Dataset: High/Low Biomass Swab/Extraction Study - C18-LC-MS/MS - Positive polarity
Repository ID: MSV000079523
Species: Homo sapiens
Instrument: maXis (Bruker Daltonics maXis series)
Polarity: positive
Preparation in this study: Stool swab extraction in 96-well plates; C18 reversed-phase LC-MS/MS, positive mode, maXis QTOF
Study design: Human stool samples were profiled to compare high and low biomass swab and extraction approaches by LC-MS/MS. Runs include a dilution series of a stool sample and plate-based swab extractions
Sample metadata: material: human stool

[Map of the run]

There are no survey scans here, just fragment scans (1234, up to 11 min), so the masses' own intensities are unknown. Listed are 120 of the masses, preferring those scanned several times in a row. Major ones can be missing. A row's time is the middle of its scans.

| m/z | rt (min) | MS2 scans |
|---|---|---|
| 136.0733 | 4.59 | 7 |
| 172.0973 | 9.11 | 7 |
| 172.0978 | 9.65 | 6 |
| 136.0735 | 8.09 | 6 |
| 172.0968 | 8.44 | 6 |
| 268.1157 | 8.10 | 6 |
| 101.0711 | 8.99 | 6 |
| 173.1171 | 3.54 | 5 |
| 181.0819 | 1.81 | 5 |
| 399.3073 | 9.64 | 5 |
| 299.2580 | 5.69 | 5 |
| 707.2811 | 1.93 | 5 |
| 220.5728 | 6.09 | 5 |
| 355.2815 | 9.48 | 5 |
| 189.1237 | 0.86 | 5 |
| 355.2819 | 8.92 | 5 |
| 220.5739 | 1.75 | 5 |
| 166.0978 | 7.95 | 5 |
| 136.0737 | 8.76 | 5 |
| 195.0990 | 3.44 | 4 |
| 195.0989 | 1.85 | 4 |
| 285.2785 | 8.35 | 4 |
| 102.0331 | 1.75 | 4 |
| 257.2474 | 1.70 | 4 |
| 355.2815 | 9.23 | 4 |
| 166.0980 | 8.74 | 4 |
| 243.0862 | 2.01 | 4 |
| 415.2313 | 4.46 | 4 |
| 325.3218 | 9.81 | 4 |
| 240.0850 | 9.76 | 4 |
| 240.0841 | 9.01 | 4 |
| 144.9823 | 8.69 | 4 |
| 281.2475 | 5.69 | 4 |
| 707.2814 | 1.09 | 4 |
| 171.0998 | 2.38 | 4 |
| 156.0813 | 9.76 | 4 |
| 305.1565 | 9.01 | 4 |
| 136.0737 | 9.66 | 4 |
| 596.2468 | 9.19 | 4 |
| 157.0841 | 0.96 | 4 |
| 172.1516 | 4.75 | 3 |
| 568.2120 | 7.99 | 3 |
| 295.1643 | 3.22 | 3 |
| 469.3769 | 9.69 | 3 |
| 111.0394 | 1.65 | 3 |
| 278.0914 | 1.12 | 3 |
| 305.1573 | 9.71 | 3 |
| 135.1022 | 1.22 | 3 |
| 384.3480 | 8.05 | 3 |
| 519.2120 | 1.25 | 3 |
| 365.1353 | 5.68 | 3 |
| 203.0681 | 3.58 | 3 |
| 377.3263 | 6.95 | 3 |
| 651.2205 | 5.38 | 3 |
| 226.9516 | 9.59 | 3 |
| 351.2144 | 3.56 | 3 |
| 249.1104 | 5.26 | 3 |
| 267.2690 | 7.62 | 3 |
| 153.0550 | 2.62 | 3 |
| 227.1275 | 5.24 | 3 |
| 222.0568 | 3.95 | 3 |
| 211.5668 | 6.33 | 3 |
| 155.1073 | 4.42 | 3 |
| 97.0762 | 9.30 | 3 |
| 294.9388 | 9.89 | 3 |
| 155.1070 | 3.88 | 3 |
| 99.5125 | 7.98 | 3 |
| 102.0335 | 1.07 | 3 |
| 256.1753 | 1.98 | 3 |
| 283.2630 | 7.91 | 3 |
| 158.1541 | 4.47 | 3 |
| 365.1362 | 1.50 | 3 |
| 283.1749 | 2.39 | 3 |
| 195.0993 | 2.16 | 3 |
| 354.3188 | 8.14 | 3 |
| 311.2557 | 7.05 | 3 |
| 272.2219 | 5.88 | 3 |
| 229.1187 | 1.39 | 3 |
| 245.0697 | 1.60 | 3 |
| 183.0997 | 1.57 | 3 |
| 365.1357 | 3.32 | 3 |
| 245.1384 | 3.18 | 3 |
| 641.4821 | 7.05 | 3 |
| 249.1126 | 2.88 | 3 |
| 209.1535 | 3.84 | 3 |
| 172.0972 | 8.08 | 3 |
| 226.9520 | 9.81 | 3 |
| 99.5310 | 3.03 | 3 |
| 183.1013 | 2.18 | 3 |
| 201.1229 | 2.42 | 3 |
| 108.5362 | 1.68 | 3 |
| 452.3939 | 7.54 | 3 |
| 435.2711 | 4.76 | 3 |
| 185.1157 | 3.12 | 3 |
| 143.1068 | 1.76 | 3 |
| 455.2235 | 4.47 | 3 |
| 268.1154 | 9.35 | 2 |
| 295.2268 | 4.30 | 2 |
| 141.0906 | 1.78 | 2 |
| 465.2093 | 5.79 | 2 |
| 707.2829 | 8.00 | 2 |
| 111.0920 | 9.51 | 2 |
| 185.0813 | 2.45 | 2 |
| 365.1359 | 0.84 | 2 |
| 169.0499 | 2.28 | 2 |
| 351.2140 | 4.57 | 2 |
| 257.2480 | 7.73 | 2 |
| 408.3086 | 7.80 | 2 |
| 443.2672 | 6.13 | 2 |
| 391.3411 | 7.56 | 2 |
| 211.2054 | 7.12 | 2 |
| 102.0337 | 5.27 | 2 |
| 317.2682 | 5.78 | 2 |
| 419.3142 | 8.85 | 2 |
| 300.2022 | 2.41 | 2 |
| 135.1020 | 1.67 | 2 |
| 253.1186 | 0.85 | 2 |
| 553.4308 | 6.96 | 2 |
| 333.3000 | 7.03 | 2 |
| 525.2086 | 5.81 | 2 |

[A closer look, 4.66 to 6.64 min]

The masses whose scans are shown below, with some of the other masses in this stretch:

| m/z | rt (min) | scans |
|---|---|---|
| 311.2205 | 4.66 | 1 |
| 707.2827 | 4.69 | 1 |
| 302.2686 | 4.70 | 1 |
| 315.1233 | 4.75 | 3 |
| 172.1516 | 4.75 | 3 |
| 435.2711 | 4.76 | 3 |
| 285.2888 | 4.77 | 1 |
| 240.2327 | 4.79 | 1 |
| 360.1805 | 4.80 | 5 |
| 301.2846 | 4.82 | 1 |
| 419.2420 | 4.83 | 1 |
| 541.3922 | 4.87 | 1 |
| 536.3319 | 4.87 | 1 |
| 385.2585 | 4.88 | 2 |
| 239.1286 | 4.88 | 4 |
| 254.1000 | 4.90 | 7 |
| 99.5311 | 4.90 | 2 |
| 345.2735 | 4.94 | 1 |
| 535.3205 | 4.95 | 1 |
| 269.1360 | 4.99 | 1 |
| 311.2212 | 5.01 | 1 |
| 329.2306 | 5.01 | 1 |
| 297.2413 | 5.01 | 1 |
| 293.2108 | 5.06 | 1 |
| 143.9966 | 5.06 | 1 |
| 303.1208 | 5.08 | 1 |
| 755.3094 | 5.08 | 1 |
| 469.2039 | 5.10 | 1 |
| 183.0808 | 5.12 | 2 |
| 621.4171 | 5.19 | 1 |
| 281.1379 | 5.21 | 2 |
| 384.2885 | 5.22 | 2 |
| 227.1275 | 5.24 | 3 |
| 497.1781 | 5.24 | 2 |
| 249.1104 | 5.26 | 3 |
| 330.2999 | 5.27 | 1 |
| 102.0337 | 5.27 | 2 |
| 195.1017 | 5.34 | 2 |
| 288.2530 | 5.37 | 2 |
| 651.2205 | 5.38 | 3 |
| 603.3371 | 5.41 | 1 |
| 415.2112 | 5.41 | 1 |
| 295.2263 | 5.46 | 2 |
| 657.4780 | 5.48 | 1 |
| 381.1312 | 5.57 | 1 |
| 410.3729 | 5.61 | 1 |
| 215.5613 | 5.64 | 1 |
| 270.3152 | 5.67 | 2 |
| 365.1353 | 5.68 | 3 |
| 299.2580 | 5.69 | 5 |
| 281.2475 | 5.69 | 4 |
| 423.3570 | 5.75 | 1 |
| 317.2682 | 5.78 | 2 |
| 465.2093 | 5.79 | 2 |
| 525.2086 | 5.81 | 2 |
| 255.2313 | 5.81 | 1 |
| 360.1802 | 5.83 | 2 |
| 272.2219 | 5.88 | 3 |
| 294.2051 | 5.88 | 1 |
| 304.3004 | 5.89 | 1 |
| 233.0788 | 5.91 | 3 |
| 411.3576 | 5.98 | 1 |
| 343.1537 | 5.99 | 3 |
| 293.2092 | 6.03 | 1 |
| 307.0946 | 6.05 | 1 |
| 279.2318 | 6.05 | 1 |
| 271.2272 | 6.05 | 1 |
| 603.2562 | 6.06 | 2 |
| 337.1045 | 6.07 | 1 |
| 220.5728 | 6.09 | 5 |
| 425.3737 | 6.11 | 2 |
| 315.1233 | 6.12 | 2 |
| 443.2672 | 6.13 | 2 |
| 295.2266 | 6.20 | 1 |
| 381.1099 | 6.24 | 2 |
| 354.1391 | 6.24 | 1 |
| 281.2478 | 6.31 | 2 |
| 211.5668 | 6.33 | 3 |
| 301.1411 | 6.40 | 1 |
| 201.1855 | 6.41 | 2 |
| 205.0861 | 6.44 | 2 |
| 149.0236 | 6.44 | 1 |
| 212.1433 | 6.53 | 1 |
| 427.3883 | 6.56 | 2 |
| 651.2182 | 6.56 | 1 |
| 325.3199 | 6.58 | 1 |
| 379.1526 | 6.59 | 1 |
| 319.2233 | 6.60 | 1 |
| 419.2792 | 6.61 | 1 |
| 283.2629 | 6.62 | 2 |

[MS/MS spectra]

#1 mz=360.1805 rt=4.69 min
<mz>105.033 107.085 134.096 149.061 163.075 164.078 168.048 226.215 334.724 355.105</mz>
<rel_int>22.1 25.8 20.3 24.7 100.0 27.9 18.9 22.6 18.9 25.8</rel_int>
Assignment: Not annotated.

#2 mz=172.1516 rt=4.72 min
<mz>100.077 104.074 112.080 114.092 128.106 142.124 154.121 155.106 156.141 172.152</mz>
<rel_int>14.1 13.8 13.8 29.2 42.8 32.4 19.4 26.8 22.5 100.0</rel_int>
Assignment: Unknown.

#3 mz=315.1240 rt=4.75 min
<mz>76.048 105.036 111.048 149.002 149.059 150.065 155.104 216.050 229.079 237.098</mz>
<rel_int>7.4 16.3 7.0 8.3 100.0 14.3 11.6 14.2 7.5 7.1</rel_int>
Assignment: Best ion formula, uncertain: C18H19O5+.
Possible structures for C18H18O5 [M+H]+ (probability):
- Diethylene glycol dibenzoate, O=C(OCCOCCOC(=O)c1ccccc1)c1ccccc1: 43%
- none of these: 57%

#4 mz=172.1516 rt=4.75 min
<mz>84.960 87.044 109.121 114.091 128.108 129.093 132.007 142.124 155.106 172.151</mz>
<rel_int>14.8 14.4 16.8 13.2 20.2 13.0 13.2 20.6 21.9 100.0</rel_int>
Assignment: No annotation.

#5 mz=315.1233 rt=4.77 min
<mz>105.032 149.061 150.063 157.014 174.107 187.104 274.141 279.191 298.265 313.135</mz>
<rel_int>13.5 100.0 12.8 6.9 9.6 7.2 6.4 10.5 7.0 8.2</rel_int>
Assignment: Assigned product ions: 157.014 C6H5O5+, 149.061 C9H9O2+, 105.032 C7H5O+. Ion C18H19O5+, likely [M+H]+ of C18H18O5; structure open.
Possible structures for C18H18O5 [M+H]+ (probability):
- Diethylene glycol dibenzoate, O=C(OCCOCCOC(=O)c1ccccc1)c1ccccc1: 19%
- none of these: 81%

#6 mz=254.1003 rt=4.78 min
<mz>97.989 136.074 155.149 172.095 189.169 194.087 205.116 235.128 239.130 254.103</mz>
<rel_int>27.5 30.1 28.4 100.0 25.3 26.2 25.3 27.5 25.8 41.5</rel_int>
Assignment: Best ion formula, uncertain: C10H17NNaO5+. A better scan would help confirm this. Much of the strong signal is not assigned to this ion.

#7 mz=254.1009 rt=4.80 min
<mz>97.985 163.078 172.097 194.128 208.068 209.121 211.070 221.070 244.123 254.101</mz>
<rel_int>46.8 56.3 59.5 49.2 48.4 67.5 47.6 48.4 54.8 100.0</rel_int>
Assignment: Best ion formula, uncertain: C10H17NNaO5+. A better scan would help confirm this. Much of the strong signal is not assigned to this ion.

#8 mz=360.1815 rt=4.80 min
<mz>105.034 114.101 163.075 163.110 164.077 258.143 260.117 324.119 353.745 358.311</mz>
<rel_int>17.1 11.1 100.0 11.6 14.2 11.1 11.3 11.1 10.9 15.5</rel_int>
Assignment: Best ion formula, uncertain: C20H26NO5+.

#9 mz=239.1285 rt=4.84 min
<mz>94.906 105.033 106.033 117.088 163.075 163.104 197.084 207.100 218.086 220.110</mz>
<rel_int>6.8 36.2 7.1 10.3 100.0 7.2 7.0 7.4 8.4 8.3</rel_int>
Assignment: Assigned product ions: 207.100 C12H15O3+, 163.075 C10H11O2+, 105.033 C7H5O+. Ion C13H19O4+, likely [M+H]+ of C13H18O4; structure open.
Possible structures for C13H18O4 [M+H]+ (probability):
- 1-(2-hydroxypropoxy)propan-2-yl benzoate, CC(O)COCC(C)OC(=O)c1ccccc1: 29%
- 1-(1-hydroxypropan-2-yloxy)propan-2-yl benzoate, CC(CO)OCC(C)OC(=O)c1ccccc1: 7%
- none of these: 64%

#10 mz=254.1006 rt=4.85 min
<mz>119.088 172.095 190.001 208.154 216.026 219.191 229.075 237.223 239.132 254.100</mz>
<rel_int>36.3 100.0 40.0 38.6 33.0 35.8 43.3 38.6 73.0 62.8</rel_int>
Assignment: Unassigned.

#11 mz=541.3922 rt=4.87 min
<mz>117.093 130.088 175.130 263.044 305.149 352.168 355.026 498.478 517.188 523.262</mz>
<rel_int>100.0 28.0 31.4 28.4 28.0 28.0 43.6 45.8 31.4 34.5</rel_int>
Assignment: Best ion formula, uncertain: C27H57O10+. A better scan would help confirm this. Much of the strong signal is not assigned to this ion.

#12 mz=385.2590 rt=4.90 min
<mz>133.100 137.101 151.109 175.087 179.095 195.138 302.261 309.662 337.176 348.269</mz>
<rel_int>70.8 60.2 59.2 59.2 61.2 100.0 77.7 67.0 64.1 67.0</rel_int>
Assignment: Best ion formula, uncertain: C21H37O6+. A better scan would help confirm this. Much of the strong signal is not assigned to this ion.

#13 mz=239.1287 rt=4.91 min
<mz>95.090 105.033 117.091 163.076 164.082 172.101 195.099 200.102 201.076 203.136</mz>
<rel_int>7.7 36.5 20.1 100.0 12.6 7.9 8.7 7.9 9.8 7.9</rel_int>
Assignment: Ion C13H19O4+, likely [M+H]+ of C13H18O4; structure open.
Possible structures for C13H18O4 [M+H]+ (probability):
- 1-(2-hydroxypropoxy)propan-2-yl benzoate, CC(O)COCC(C)OC(=O)c1ccccc1: 31%
- 1-(1-hydroxypropan-2-yloxy)propan-2-yl benzoate, CC(CO)OCC(C)OC(=O)c1ccccc1: 7%
- none of these: 62%

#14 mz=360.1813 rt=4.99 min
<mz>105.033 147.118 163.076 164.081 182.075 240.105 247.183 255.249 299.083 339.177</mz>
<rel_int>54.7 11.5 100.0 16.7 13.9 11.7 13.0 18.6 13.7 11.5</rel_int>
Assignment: Assigned product ions: 163.076 C10H11O2+, 147.118 C11H15+, 105.033 C7H5O+. Best ion formula, uncertain: C20H26NO5+.
Possible structures for C20H22O5 [M+NH4]+ (probability):
- Di(propylene glycol) dibenzoate, CC(COCC(C)OC(=O)c1ccccc1)OC(=O)c1ccccc1: 21%
- 2-(2-benzoyloxypropoxy)propyl benzoate, CC(COC(=O)c1ccccc1)OCC(C)OC(=O)c1ccccc1: 4%
- none of these: 75%

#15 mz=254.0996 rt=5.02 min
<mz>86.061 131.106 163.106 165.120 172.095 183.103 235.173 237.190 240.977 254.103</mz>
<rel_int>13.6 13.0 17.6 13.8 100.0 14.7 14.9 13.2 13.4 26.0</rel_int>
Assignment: Low-mass fragments fit 86.061 C4H8NO+.

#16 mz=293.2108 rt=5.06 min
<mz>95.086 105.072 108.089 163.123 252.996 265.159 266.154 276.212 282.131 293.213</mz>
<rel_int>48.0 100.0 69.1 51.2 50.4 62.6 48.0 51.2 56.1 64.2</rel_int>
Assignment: Ion formula C18H29O3+; adduct and structure open. A better scan would help confirm this. Much of the strong signal is not assigned to this ion.

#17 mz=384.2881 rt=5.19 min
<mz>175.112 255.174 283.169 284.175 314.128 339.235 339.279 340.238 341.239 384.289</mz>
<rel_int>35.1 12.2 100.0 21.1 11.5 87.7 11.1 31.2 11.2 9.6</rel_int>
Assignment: Candidate ion formulas, none certain: C25H38NO2+, score 0.23.

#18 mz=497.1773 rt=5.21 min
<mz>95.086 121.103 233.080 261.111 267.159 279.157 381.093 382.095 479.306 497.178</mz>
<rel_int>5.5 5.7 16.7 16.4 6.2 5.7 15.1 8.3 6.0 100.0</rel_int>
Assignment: Low-mass fragments fit 95.086 C7H11+.

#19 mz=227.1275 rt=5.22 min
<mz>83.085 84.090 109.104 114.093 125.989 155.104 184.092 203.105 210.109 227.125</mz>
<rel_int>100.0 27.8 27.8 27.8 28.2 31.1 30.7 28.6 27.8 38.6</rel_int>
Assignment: Best ion formula, uncertain: C12H19O4+. A better scan would help confirm this. Much of the strong signal is not assigned to this ion.

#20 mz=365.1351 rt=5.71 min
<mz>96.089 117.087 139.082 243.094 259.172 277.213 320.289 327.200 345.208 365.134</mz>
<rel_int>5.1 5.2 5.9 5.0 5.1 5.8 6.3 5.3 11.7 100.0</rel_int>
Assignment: Best ion formula, uncertain: C20H22NaO5+. This ion alone may not settle the call.

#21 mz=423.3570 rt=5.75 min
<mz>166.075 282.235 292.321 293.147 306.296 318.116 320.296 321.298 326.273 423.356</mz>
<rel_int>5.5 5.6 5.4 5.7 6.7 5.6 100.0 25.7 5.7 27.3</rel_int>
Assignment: Best ion formula, uncertain: C25H47N2O3+. A better scan would help confirm this.
Possible structures for C25H46N2O3 [M+H]+ (probability):
- CCCCCC=CCC=CCCCCCCCC(=O)NCCC[N+](C)(C)CC(=O)[O-]: 34%
- none of these: 66%

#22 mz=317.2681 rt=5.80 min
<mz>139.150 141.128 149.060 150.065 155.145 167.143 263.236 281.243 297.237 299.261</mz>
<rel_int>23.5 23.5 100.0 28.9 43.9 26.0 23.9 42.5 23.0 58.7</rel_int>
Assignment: Fragment formulas: 299.261 C18H35O3+, 167.143 C11H19O+. Best ion formula, uncertain: C18H37O4+.

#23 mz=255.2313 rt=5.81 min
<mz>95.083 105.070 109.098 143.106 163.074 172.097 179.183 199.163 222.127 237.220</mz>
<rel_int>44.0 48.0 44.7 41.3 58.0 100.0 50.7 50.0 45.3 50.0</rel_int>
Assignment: Assigned product ions: 237.220 C16H29O+, 143.106 C8H15O2+, 105.070 C8H9+. Best ion formula, uncertain: C16H31O2+. Much of the strong signal is not assigned to this ion.

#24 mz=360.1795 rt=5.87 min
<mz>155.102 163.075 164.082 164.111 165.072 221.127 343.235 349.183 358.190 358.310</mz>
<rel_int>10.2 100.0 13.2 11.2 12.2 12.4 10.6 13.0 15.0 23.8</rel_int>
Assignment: Ion C20H26NO5+, likely [M+H]+ of C20H25NO5; structure open. A better scan would help confirm this.

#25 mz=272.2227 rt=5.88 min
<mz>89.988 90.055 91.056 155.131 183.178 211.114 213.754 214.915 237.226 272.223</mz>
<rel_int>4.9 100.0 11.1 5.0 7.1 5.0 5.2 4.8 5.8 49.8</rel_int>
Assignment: Ion C15H30NO3+, likely [M+H]+ of C15H29NO3; structure open.

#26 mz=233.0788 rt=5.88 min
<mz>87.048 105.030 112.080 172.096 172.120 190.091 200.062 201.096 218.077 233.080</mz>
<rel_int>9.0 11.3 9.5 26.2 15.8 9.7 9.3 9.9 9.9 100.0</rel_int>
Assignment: Best ion formula, uncertain: C11H14NaO4+. This ion alone may not settle the call.

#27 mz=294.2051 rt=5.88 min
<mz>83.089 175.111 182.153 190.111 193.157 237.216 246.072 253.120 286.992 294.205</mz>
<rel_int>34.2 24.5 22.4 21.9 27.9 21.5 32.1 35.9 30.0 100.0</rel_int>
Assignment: Appears at about the same time as scan 25, and together they fit one molecule, C15H29NO3, as [M+H]+ there and [M+Na]+ here. That would make the ion C15H29NNaO3+.

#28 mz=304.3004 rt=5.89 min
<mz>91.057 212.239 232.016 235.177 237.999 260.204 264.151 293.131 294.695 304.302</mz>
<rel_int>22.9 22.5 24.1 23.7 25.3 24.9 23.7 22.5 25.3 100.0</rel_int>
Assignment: Best ion formula, uncertain: C21H38N+. Much of the strong signal is not assigned to this ion.

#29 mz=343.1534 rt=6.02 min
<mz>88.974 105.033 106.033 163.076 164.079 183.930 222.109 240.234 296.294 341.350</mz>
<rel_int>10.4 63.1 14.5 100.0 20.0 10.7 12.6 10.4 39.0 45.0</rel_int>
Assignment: Fragment formulas: 163.076 C10H11O2+, 105.033 C7H5O+. Tentatively Di(propylene glycol) dibenzoate, CC(COCC(C)OC(=O)c1ccccc1)OC(=O)c1ccccc1 or a related isomer (C20H22O5, [M+H]+).

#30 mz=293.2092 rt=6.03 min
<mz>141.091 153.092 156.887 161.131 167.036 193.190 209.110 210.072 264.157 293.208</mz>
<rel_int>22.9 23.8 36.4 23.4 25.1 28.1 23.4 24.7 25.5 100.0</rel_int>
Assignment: No annotation.

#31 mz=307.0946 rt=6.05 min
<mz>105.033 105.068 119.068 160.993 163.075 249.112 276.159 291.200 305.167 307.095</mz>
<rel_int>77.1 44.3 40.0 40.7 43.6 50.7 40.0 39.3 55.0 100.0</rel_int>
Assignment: Best ion formula, uncertain: C17H16NaO4+. Much of the strong signal is not assigned to this ion.

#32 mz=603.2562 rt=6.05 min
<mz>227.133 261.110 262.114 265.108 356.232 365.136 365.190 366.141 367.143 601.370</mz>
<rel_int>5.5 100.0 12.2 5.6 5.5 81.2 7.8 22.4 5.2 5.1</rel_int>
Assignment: Unassigned.

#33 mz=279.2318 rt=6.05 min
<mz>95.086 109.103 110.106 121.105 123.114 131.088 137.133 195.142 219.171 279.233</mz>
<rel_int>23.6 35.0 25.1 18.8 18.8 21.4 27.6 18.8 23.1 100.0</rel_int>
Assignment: Assigned ions: 137.133 C10H17+, 109.103 C8H13+, 95.086 C7H11+. Ion formula C18H31O2+; adduct and structure open. Much of the strong signal is not assigned to this ion.

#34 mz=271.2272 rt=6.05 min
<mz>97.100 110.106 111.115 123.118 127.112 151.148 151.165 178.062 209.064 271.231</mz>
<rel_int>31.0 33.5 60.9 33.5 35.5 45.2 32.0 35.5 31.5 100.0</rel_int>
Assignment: Low-mass fragments fit 123.118 C9H15+, 111.115 C8H15+, 97.100 C7H13+.

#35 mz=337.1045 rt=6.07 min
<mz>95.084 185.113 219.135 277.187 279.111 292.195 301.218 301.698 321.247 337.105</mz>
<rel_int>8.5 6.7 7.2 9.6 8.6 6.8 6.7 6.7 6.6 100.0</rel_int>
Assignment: Ion formula C18H18NaO5+; adduct and structure open. This ion alone may not settle the call.

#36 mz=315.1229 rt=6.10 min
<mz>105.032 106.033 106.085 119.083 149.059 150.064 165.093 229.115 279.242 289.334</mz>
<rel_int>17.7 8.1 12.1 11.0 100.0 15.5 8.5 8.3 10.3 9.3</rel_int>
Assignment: Fragment formulas: 165.093 C10H13O2+, 149.059 C9H9O2+, 105.032 C7H5O+. Tentatively Diethylene glycol dibenzoate, O=C(OCCOCCOC(=O)c1ccccc1)c1ccccc1 or a related isomer (C18H18O5, [M+H]+).
Possible structures for C18H18O5 [M+H]+ (probability):
- Diethylene glycol dibenzoate, O=C(OCCOCCOC(=O)c1ccccc1)c1ccccc1: 43%
- none of these: 57%

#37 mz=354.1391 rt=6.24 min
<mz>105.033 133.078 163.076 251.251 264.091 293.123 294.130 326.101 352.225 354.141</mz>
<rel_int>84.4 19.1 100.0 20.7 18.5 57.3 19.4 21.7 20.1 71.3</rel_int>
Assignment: No confident match or formula.

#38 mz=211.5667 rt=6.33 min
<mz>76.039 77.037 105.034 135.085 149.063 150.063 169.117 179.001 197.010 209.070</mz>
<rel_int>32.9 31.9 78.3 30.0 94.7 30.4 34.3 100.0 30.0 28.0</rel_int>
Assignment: Unknown.

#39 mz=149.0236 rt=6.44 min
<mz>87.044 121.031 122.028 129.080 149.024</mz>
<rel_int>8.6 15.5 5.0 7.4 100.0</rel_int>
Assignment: Ion formula C8H5O3+; adduct and structure open. A better scan would help confirm this.

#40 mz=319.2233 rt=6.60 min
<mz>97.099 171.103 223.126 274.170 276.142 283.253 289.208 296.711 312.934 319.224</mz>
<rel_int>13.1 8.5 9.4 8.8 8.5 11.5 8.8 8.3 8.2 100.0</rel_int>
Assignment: Best ion formula, uncertain: C18H32NaO3+. This ion alone may not settle the call.

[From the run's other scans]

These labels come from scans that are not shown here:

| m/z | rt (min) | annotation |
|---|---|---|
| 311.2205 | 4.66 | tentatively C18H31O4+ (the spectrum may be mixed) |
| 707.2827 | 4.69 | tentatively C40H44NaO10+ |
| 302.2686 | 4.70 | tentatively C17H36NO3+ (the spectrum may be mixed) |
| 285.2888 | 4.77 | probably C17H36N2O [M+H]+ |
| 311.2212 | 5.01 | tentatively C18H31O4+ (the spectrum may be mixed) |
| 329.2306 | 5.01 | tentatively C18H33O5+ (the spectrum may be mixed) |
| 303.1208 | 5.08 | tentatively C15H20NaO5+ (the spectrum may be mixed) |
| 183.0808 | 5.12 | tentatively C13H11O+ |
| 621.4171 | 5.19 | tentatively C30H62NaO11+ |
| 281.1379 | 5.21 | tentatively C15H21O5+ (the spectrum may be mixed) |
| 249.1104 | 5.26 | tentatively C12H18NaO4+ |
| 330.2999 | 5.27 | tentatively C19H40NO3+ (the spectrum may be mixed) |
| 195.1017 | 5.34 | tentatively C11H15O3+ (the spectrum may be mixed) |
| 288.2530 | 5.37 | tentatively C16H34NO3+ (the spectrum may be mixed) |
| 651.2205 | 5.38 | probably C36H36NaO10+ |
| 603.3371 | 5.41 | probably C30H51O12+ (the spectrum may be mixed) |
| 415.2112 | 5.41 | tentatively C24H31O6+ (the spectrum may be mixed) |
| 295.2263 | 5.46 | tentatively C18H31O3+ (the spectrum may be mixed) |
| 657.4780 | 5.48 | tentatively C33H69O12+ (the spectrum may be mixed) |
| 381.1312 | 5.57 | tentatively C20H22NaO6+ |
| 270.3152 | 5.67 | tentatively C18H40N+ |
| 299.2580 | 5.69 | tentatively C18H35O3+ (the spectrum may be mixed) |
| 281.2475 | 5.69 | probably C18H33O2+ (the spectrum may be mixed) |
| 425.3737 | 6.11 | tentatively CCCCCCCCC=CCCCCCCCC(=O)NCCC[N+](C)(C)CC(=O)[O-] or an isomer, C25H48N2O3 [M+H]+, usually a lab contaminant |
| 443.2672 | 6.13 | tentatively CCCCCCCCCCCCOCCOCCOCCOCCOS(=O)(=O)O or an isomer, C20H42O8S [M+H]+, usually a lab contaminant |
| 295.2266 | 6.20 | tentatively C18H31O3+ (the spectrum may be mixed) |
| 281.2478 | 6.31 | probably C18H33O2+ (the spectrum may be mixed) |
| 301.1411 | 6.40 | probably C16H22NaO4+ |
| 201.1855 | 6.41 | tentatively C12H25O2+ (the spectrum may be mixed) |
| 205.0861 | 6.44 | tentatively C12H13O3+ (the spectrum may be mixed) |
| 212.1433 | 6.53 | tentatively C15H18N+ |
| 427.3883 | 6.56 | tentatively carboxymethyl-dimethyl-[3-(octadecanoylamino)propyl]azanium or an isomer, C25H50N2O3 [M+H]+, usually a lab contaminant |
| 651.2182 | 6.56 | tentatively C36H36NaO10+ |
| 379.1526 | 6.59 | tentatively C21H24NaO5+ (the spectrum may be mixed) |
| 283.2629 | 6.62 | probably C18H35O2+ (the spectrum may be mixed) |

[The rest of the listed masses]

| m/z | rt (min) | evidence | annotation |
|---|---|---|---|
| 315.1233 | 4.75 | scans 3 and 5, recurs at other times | probably C18H18O5 [M+H]+ (perhaps background, or a peak's tail) |
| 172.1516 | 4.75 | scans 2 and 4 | unlabelled |
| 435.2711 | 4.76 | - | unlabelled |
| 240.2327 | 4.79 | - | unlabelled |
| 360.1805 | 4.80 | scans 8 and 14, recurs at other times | tentatively C20H26NO5+ (perhaps background, or a peak's tail) |
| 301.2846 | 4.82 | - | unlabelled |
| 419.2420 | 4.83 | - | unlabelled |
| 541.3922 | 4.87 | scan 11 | tentatively C27H57O10+ (the spectrum may be mixed) |
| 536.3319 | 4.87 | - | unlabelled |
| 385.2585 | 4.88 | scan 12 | tentatively C21H37O6+ (the spectrum may be mixed) |
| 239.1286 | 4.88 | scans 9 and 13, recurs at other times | probably C13H18O4 [M+H]+ (perhaps background, or a peak's tail) |
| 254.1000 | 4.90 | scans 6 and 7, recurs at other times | tentatively C10H17NNaO5+ (the spectrum may be mixed) (perhaps background, or a peak's tail) |
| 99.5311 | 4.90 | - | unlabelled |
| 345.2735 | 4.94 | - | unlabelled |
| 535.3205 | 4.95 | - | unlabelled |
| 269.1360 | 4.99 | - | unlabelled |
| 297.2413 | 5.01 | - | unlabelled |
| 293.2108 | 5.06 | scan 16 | probably C18H29O3+ (the spectrum may be mixed) |
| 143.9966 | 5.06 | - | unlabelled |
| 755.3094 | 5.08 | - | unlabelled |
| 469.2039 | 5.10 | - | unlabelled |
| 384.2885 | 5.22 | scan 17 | unlabelled |
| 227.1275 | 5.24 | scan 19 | tentatively C12H19O4+ (the spectrum may be mixed) |
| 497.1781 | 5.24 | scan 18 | unlabelled |
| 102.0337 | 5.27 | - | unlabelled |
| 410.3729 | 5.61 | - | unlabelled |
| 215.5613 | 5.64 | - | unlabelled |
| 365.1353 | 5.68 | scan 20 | tentatively C20H22NaO5+ |
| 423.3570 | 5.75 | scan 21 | tentatively C25H47N2O3+ |
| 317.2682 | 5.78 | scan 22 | tentatively C18H37O4+ |
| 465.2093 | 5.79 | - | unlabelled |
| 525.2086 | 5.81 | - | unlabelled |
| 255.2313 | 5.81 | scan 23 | tentatively C16H31O2+ (the spectrum may be mixed) |
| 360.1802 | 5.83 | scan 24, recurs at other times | probably C20H25NO5 [M+H]+ (perhaps background, or a peak's tail) |
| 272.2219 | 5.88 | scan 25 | probably C15H29NO3 [M+H]+ |
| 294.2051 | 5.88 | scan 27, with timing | probably [M+Na]+ of the molecule that gives 272.2219 (C15H29NO3) |
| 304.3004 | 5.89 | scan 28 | tentatively C21H38N+ (the spectrum may be mixed) |
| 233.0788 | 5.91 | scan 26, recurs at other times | tentatively C11H14NaO4+ (perhaps background, or a peak's tail) |
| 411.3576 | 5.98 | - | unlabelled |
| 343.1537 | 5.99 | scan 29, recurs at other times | tentatively Di(propylene glycol) dibenzoate or an isomer, C20H22O5 [M+H]+, usually a lab contaminant (perhaps background, or a peak's tail) |
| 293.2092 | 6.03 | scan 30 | unlabelled |
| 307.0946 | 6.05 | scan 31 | tentatively C17H16NaO4+ (the spectrum may be mixed) |
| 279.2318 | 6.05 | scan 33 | probably C18H31O2+ (the spectrum may be mixed) |
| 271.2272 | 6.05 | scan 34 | unlabelled |
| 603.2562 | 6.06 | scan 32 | unlabelled |
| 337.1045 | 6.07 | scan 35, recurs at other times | probably C18H18NaO5+ (perhaps background, or a peak's tail) |
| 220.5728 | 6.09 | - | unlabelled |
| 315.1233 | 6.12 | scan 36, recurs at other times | tentatively Diethylene glycol dibenzoate or an isomer, C18H18O5 [M+H]+, usually a lab contaminant (perhaps background, or a peak's tail) |
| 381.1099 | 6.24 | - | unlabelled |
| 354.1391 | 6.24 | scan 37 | unlabelled |
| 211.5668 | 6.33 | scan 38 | unlabelled |
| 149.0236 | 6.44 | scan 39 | probably C8H5O3+ |
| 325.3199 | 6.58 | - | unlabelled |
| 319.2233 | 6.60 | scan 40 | tentatively C18H32NaO3+ |
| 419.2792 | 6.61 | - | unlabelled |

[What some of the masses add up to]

- At 5.88 min, 2 masses probably come from one molecule, C15H29NO3: 272.2219 [M+H]+ and 294.2051 [M+Na]+.